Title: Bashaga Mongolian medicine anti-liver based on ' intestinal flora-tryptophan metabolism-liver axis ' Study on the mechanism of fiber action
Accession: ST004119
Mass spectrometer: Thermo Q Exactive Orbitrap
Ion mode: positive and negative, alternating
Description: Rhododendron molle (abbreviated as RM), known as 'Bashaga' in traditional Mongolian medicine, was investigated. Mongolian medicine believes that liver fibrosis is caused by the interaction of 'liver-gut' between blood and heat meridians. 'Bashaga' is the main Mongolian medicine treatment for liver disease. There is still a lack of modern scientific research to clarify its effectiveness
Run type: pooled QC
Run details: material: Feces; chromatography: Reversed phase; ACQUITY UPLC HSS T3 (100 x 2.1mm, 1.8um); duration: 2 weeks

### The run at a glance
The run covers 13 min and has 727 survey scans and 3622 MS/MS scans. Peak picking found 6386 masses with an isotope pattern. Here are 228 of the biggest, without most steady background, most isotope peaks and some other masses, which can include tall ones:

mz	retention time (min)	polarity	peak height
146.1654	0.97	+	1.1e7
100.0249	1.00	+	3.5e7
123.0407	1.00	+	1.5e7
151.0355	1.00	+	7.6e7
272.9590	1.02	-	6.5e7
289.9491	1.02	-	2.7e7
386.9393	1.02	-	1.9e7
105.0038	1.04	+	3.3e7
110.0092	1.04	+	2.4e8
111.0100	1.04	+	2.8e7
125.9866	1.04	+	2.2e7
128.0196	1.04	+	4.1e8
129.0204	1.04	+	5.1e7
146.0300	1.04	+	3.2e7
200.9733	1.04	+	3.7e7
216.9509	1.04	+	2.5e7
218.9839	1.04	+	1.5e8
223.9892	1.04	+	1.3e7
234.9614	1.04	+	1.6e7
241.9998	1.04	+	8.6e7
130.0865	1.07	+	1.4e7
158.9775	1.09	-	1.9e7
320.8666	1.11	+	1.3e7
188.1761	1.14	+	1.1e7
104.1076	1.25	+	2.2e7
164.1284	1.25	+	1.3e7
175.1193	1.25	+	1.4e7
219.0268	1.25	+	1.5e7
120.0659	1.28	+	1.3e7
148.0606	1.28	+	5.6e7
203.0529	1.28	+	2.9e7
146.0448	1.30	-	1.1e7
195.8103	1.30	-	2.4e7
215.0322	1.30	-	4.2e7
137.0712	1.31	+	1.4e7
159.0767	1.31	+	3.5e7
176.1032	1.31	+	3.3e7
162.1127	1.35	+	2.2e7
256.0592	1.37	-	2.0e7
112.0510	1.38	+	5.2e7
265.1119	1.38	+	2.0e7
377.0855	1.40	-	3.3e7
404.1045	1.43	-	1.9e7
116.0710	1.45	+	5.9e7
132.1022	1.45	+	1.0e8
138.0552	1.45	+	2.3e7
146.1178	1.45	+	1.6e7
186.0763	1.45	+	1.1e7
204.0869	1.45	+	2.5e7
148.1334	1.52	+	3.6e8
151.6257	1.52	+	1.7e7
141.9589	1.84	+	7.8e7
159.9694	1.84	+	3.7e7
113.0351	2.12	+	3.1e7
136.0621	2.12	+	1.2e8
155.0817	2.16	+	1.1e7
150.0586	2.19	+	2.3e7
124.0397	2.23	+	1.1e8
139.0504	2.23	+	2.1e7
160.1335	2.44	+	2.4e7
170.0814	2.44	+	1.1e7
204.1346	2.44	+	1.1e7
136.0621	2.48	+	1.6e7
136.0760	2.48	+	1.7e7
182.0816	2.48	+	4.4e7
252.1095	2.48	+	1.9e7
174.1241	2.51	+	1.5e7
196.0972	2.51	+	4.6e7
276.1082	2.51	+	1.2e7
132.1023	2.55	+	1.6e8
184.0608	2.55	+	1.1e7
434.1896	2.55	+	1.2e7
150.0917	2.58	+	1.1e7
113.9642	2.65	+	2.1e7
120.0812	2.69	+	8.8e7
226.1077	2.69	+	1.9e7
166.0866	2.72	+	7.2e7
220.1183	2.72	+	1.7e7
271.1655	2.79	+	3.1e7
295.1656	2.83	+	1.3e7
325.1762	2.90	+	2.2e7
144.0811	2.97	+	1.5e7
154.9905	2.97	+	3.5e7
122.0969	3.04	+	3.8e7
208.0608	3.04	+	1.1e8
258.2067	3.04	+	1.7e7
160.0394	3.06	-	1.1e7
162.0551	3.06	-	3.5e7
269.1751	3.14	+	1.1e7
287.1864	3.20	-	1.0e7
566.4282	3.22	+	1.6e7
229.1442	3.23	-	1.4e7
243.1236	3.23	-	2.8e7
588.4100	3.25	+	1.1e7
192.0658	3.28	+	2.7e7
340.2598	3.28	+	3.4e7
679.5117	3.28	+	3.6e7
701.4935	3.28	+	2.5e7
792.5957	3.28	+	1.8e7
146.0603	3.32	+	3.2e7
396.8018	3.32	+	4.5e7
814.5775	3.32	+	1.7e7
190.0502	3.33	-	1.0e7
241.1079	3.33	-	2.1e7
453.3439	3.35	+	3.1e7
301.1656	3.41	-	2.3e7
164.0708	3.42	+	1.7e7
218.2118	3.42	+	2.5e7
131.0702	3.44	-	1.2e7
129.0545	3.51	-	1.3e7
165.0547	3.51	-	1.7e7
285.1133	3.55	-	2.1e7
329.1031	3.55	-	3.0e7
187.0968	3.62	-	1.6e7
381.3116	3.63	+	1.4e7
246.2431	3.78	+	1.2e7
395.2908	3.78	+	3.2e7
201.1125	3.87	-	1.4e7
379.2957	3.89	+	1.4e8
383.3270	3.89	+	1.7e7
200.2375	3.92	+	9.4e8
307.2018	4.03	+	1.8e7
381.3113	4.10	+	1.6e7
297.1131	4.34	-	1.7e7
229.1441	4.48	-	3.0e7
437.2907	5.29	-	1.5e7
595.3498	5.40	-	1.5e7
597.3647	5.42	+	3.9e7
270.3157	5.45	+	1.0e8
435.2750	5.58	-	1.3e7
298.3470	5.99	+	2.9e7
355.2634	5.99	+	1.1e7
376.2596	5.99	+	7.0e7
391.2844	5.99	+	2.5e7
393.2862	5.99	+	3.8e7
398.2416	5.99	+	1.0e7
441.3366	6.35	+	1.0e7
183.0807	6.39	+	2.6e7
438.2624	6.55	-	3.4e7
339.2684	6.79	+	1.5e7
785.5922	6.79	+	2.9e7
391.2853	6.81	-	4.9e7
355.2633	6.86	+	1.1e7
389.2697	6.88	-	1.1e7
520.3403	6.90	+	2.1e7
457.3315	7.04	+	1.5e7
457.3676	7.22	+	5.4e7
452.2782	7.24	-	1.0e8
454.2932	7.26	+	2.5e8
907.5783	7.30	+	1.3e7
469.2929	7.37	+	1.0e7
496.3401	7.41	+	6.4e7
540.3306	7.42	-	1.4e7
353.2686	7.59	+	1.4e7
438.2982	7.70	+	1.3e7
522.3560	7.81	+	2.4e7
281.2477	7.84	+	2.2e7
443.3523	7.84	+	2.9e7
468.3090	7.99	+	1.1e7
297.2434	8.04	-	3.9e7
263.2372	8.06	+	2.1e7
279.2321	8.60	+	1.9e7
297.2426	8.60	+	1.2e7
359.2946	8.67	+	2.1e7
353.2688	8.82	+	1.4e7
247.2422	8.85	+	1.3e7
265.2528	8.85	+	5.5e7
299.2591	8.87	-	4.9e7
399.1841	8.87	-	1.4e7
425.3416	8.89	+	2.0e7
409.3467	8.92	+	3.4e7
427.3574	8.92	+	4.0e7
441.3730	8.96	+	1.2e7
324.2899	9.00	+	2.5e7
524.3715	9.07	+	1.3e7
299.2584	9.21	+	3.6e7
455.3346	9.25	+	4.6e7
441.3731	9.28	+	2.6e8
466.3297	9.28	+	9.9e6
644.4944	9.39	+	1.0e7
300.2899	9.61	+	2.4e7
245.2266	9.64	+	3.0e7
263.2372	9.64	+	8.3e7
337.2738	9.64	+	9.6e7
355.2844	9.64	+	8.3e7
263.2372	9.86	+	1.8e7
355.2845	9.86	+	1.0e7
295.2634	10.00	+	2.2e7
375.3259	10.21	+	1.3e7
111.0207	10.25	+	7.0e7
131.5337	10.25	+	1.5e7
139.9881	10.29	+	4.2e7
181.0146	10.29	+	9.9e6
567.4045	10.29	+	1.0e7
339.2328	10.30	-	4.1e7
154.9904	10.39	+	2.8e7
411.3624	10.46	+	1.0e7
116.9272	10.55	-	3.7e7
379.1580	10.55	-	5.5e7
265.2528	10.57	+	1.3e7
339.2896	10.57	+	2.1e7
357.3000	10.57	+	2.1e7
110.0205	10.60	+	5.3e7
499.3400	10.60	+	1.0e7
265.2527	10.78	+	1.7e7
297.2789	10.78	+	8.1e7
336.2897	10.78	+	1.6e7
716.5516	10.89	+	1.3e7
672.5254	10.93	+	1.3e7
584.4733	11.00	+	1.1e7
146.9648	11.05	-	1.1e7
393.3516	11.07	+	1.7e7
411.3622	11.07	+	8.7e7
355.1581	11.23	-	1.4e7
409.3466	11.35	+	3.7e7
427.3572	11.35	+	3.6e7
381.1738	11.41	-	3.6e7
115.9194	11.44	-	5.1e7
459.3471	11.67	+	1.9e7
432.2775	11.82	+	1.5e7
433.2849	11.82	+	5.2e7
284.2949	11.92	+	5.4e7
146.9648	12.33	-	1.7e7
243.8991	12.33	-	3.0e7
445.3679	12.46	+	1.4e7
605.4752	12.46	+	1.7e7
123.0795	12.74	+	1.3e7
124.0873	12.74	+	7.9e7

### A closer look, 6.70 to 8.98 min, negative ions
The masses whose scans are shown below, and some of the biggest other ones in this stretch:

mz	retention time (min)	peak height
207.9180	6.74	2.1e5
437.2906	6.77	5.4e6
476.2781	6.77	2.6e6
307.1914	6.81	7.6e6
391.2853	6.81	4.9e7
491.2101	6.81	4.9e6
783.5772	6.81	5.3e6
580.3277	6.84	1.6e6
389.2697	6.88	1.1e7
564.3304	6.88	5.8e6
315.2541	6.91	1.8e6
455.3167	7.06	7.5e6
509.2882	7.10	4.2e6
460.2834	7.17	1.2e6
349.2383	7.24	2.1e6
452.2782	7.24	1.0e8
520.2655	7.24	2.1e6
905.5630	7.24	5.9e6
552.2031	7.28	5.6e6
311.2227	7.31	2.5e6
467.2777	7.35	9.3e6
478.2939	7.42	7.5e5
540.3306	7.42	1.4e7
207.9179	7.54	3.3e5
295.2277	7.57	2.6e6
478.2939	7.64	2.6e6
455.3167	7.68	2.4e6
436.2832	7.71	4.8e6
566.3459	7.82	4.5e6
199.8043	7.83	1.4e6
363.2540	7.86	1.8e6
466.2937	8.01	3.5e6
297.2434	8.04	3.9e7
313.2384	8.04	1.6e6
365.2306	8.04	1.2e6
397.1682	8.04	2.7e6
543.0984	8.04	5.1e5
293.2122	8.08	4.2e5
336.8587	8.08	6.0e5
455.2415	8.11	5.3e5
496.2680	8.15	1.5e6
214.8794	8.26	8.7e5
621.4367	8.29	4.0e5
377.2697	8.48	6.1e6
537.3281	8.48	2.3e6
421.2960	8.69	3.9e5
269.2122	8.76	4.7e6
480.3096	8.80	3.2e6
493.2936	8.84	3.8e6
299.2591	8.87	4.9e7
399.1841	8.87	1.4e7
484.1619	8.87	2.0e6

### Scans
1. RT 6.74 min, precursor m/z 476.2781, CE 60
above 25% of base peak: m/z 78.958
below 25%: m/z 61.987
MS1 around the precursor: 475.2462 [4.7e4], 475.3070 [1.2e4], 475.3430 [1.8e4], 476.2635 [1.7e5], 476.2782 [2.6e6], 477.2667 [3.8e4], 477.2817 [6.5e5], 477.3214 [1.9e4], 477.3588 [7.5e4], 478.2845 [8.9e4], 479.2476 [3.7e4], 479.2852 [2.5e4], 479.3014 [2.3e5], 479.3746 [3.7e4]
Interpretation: Tentative composition C23H43NO7P-.

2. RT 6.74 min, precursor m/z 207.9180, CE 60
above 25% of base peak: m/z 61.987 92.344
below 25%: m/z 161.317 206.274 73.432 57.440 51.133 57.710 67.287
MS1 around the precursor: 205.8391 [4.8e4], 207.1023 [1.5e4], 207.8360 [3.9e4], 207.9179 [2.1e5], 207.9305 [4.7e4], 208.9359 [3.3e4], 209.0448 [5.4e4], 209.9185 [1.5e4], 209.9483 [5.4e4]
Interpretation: Reads as inorganic or metal-containing ion. This scan alone may not settle the call.

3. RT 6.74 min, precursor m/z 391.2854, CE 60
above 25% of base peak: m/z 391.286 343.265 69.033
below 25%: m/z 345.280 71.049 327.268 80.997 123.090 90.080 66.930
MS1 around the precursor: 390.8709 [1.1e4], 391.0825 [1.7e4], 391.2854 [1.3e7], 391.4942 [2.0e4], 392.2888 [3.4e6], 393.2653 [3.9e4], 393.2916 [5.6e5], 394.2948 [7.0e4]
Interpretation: Composition C24H39O4-; not identified further. This scan alone may not settle the call.

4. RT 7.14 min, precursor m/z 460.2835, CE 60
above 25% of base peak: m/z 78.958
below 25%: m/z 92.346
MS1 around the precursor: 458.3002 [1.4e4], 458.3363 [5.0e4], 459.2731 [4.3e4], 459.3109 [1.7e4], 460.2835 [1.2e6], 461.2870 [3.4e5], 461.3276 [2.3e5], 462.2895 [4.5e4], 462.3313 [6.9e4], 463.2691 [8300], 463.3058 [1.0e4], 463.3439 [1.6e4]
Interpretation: Tentative composition C23H43NO6P-. This scan alone may not settle the call.

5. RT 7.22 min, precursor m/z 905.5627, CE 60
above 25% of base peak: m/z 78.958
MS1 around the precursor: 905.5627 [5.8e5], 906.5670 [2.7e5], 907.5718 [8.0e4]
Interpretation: Composition C42H87N2O14P2-; not identified further. This ion alone may not settle the call.

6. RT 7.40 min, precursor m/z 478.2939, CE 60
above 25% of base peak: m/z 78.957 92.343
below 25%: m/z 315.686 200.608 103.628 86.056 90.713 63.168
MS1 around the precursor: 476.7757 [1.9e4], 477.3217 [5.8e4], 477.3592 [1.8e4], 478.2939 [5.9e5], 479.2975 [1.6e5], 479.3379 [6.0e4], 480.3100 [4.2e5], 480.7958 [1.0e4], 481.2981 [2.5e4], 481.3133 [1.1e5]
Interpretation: Tentative composition C23H45NO7P-. Much of the strong signal is not assigned to this ion.

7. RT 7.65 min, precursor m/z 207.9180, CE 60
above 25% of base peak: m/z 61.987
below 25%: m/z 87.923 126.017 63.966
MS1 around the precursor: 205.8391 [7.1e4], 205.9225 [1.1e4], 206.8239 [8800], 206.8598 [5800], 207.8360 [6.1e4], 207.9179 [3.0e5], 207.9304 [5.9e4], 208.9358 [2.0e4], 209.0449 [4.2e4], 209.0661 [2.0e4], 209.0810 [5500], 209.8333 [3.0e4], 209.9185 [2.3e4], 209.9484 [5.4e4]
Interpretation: Reads as inorganic or metal-containing ion.

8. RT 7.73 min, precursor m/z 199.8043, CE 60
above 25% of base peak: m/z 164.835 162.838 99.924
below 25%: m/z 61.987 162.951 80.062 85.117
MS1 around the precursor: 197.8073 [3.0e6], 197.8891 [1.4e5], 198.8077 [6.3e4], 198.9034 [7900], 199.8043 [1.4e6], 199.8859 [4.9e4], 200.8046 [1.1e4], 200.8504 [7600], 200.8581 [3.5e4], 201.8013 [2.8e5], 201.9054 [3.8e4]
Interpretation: Reads as inorganic or metal-containing ion. This scan alone may not settle the call.

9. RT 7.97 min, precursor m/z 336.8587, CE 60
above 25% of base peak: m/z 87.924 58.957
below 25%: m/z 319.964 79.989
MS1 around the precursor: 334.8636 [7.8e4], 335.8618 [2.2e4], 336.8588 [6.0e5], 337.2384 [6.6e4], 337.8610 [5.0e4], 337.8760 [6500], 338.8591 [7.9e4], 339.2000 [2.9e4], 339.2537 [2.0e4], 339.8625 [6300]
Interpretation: Reads as inorganic or metal-containing ion.

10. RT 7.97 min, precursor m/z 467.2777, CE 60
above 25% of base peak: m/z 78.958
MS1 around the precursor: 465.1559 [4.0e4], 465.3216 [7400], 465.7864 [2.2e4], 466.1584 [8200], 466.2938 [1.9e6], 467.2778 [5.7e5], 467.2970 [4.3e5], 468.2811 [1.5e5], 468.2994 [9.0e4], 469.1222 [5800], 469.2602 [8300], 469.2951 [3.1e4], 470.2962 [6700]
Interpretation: Tentative composition C22H44O8P-.

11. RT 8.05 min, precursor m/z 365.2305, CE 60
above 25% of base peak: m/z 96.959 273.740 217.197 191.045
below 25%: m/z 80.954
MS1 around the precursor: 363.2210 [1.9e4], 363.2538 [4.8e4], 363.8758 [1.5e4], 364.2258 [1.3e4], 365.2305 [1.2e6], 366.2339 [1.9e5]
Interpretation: Tentative composition C19H34NaO5-. This ion alone may not settle the call. Much of the strong signal is not assigned to this ion.

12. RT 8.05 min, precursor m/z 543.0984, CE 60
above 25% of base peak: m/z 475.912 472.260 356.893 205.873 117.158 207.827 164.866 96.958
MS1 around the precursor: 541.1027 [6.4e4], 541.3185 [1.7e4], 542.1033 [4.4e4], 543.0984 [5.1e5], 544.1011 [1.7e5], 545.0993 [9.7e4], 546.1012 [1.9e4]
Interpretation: Reads as inorganic or metal-containing ion.

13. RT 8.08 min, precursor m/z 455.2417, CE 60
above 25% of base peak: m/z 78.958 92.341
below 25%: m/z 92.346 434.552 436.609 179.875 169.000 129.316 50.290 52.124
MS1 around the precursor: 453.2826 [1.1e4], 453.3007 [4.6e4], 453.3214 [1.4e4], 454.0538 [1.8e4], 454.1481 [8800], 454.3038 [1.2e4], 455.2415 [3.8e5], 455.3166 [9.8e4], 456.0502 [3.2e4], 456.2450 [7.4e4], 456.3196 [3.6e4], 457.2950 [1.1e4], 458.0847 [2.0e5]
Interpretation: Tentative composition C20H40O9P-.

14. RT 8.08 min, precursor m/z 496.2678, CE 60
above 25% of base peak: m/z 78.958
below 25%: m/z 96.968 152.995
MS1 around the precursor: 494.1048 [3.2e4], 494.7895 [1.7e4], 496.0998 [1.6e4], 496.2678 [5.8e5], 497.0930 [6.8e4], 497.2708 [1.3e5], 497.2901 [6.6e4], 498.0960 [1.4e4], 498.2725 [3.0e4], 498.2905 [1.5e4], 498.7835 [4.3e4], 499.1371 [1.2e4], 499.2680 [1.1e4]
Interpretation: Tentative composition C22H43NO9P-.

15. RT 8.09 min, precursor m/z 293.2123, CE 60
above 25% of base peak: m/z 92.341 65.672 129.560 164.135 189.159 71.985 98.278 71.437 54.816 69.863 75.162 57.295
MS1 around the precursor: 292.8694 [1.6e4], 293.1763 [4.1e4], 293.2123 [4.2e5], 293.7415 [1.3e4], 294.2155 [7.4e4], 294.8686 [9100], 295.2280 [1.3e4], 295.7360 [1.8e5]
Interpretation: Tentative composition C18H29O3-. This scan alone may not settle the call. Much of the strong signal is not assigned to this ion.

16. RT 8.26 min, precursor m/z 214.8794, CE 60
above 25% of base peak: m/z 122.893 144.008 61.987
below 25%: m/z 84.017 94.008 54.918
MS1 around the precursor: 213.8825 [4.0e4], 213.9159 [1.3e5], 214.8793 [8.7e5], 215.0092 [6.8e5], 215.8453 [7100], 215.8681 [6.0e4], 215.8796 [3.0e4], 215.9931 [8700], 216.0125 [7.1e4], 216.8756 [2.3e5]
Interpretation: Reads as inorganic or metal-containing ion. This scan alone may not settle the call.

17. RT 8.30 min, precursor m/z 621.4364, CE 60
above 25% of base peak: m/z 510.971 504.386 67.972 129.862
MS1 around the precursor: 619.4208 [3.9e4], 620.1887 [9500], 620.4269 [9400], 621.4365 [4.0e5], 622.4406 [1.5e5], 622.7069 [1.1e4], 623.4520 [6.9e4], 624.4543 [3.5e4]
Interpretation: Tentative composition C36H61O8-. This scan alone may not settle the call. Much of the strong signal is not assigned to this ion.

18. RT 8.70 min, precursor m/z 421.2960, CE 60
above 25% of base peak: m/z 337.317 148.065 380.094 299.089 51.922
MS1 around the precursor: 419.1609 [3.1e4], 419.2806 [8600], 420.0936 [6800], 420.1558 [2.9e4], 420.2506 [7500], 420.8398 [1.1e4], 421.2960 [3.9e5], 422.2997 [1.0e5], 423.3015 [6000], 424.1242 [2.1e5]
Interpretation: Tentative composition C25H41O5-. Much of the strong signal is not assigned to this ion.

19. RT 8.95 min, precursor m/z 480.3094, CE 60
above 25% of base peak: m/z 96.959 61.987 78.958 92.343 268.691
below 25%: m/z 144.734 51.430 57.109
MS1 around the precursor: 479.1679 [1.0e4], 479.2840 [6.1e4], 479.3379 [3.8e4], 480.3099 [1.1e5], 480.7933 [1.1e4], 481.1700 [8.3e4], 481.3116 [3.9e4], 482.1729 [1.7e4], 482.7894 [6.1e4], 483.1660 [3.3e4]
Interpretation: Tentative composition C23H47NO7P-. This scan alone may not settle the call. Much of the strong signal is not assigned to this ion.

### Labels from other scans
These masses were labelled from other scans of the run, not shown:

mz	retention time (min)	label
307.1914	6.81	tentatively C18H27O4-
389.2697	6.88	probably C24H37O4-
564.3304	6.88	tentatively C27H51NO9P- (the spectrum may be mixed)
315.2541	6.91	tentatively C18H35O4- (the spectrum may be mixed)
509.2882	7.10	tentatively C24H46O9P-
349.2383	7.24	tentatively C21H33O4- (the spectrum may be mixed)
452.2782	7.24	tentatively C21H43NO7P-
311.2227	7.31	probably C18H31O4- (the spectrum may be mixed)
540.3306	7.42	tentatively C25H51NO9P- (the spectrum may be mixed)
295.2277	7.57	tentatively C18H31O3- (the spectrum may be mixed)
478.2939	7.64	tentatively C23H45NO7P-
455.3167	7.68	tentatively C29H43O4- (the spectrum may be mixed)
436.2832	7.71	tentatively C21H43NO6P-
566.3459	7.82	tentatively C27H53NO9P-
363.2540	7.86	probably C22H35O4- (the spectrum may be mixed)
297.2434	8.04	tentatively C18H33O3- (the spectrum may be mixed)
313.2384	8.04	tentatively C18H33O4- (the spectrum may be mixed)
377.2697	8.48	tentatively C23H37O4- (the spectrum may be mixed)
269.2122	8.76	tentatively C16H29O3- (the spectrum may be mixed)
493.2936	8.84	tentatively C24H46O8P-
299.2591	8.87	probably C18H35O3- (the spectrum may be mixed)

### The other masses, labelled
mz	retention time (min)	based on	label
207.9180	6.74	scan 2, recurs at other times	probably an inorganic or metal-containing ion (perhaps background, or a peak's tail)
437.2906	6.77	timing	probably [M+HCOO]- of the molecule that gives 391.2853 (C24H40O4)
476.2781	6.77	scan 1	tentatively C23H43NO7P-
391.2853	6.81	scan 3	probably C24H39O4-, which with 437.2906 and 783.5772 fits [M-H]- of C24H40O4
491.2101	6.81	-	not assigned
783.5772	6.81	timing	probably [2M-H]- of the molecule that gives 391.2853 (C24H40O4)
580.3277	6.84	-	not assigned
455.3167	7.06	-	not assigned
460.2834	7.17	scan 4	tentatively C23H43NO6P-
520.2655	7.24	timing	probably [M-H+HCOONa]- of the molecule that gives 452.2782 (tentatively C21H44NO7P)
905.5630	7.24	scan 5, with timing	probably [2M-H]- of the molecule that gives 452.2782 (tentatively C21H44NO7P)
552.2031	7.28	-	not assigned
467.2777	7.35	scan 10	tentatively C22H44O8P-
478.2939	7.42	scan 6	tentatively C23H45NO7P- (the spectrum may be mixed)
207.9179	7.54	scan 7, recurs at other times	probably an inorganic or metal-containing ion (perhaps background, or a peak's tail)
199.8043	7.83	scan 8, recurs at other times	probably an inorganic or metal-containing ion (perhaps background, or a peak's tail)
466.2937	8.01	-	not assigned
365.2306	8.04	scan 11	tentatively C19H34NaO5- (the spectrum may be mixed)
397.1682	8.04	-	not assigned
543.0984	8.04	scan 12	probably an inorganic or metal-containing ion
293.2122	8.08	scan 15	tentatively C18H29O3- (the spectrum may be mixed)
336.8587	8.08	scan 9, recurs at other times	probably an inorganic or metal-containing ion (perhaps background, or a peak's tail)
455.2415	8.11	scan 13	tentatively C20H40O9P-
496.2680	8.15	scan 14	tentatively C22H43NO9P-
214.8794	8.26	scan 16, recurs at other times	probably an inorganic or metal-containing ion (perhaps background, or a peak's tail)
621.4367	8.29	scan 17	tentatively C36H61O8- (the spectrum may be mixed)
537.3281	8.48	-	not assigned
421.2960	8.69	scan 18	tentatively C25H41O5- (the spectrum may be mixed)
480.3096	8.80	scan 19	tentatively C23H47NO7P- (the spectrum may be mixed)
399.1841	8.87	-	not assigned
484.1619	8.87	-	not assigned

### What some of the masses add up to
- At 6.81 min, 3 masses probably come from one molecule, C24H40O4: 391.2853 [M-H]-, 437.2906 [M+HCOO]- and 783.5772 [2M-H]-.
- At 7.24 min, 3 masses probably come from one molecule, C21H44NO7P: 452.2782 [M-H]-, 520.2655 [M-H+HCOONa]- and 905.5630 [2M-H]-.